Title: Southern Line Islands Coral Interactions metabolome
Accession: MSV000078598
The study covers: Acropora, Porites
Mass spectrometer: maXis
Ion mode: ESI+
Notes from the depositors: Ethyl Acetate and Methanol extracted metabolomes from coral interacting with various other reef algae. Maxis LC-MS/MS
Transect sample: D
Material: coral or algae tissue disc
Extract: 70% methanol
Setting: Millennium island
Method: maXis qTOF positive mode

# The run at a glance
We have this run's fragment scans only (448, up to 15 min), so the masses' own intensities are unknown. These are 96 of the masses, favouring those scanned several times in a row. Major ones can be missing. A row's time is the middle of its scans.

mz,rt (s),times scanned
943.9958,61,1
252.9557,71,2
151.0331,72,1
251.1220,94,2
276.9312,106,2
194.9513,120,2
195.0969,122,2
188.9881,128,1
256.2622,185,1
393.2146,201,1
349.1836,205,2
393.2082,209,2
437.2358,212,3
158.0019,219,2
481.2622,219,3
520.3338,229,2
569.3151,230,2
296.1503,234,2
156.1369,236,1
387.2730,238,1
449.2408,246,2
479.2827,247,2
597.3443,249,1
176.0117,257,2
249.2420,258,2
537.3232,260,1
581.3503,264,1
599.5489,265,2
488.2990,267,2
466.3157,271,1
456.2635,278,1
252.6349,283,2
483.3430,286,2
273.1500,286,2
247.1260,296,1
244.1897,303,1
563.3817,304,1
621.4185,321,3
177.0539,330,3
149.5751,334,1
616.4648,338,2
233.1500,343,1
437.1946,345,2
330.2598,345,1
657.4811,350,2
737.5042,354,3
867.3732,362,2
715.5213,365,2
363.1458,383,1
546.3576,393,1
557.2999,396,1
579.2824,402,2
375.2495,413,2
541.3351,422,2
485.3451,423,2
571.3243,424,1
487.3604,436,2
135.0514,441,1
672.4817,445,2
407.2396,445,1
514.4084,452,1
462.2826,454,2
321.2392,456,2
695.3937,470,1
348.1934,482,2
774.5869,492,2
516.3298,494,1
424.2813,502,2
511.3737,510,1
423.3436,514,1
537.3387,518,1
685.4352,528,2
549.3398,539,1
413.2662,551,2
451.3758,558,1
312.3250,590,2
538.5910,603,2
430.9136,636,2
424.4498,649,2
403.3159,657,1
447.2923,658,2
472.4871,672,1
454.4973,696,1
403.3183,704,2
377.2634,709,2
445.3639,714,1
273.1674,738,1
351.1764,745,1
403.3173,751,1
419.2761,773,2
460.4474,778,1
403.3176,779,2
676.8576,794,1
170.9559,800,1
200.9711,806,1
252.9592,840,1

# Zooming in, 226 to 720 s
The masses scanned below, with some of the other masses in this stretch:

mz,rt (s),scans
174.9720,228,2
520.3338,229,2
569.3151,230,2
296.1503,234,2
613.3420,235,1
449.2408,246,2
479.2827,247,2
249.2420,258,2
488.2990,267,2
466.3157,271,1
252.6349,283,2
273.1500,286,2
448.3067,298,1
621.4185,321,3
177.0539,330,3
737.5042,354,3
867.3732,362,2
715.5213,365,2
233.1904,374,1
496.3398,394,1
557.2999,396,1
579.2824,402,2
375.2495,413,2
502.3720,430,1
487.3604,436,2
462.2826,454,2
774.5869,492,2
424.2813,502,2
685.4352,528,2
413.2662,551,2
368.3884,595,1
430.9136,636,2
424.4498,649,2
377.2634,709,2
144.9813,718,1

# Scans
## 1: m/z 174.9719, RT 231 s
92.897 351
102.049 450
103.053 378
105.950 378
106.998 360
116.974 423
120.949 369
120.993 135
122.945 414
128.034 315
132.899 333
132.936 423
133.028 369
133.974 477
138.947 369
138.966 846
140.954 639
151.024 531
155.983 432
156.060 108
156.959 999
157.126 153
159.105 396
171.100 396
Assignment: Likely inorganic or metal-containing ion. A better scan would help confirm this. Estimated probability 0.72.

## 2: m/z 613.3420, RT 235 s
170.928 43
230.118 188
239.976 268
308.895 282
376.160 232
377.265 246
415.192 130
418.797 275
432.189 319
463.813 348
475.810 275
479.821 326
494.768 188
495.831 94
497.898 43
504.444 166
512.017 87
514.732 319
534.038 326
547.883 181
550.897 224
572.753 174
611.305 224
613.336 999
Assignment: Best ion formula, uncertain: C26H54NaO14+. This ion alone may not settle the call. Much of the strong signal is not assigned to this ion.

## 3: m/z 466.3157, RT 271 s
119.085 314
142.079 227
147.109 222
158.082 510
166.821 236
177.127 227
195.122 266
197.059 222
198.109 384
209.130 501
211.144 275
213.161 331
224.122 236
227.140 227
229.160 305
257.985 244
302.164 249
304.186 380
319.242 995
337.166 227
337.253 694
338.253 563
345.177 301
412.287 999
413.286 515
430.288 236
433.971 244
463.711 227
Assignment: Best ion formula, uncertain: C26H44NO6+. Estimated probability 0.90.
Peak assignments:
  413.286 C23H41O6+ (C3H3N lost)
  412.287 C26H38NO3+ (3 H2O lost)
  338.253 C16H36NO6+
  337.253 C24H33O+
  337.166 C18H25O6+
  319.242 C24H31+
  229.160 C16H21O+
  213.161 C16H21+
  209.130 C16H17+
  197.059 C13H9O2+
  195.122 C8H19O5+
  177.127 C12H17O+
  158.082 C7H12NO3+
  119.085 C9H11+

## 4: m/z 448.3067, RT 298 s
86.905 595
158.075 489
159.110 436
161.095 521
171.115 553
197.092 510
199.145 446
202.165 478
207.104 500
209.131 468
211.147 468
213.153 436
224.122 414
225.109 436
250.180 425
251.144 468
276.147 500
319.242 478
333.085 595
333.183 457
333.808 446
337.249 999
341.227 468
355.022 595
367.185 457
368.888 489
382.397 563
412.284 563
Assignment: Best ion formula, uncertain: C26H42NO5+. Much of the strong signal is not assigned to this ion.

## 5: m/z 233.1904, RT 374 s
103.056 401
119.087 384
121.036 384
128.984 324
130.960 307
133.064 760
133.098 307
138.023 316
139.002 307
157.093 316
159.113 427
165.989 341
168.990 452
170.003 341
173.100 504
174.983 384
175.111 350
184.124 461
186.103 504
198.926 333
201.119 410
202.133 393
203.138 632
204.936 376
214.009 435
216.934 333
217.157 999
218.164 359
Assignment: Best ion formula, uncertain: C16H25O+. Much of the strong signal is not assigned to this ion.

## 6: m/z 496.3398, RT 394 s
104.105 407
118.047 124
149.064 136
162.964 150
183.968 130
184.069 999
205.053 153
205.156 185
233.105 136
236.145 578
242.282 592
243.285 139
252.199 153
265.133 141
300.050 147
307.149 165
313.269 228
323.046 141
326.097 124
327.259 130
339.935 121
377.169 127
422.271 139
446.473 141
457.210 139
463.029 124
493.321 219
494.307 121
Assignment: Best ion formula, uncertain: C24H51NO7P+.

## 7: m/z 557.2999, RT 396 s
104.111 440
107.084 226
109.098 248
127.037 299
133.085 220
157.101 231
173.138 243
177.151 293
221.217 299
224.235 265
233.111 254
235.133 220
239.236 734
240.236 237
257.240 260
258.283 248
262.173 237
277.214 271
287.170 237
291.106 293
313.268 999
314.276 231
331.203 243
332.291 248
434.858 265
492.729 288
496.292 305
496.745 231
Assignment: Best ion formula, uncertain: C25H49O11S+.

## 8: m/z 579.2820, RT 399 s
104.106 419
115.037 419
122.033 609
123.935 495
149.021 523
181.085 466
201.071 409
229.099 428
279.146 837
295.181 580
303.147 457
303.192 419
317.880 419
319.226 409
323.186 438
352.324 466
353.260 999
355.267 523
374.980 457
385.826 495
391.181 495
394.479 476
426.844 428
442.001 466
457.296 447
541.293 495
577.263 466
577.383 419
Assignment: Best ion formula, uncertain: C25H48NaO11S+. A better scan would help confirm this.

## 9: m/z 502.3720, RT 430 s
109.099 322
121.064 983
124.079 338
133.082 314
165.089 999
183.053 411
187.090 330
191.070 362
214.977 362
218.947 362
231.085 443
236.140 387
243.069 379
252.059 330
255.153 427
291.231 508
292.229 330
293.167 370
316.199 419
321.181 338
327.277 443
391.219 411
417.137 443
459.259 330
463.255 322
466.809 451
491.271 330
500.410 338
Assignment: Best ion formula, uncertain: C27H52NO7+. A better scan would help confirm this. Much of the strong signal is not assigned to this ion.

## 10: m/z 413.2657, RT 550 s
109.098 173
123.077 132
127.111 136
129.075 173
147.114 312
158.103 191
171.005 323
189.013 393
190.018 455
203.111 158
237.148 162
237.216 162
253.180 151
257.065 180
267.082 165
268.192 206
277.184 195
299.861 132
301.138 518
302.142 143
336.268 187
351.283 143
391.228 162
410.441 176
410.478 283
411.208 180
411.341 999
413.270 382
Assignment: Best ion formula, uncertain: C24H38NaO4+. Much of the strong signal is not assigned to this ion.

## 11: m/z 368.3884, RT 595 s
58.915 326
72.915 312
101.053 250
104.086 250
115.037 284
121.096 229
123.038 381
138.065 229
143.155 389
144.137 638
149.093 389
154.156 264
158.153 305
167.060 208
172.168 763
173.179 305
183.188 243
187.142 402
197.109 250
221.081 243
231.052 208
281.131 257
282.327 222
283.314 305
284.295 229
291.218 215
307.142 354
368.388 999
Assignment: Best ion formula, uncertain: C24H50NO+. Much of the strong signal is not assigned to this ion.

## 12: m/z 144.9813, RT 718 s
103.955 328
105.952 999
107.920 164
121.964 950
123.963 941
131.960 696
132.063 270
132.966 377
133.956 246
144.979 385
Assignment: Likely inorganic or metal-containing ion. Estimated probability 0.80.

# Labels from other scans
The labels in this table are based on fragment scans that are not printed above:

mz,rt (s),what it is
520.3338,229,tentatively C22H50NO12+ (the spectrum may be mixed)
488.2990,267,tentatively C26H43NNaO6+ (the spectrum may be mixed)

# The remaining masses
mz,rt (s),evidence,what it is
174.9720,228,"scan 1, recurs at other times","probably an inorganic or metal-containing ion (perhaps background, or a peak's tail)"
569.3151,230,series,"probably an ethoxylated polymer, one of a series with steps of C2H4O"
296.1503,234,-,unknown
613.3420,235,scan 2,"tentatively C26H54NaO14+ (the spectrum may be mixed), in a PEG-type series, so probably a contaminant"
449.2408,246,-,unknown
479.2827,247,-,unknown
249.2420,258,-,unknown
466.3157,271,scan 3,tentatively C26H44NO6+
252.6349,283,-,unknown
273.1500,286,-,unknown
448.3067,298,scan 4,tentatively C26H42NO5+ (the spectrum may be mixed)
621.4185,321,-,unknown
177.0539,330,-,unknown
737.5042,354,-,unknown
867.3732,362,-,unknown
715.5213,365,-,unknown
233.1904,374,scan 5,tentatively C16H25O+ (the spectrum may be mixed)
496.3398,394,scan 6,tentatively C24H51NO7P+
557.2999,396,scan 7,tentatively C25H49O11S+
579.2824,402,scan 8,tentatively C25H48NaO11S+
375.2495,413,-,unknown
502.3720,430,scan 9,tentatively C27H52NO7+ (the spectrum may be mixed)
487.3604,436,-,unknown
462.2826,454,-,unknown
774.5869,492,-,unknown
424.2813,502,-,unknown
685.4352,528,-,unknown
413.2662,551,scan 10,tentatively C24H38NaO4+ (the spectrum may be mixed)
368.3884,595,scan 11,tentatively C24H50NO+ (the spectrum may be mixed)
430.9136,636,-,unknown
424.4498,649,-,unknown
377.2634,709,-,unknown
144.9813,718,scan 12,probably an inorganic or metal-containing ion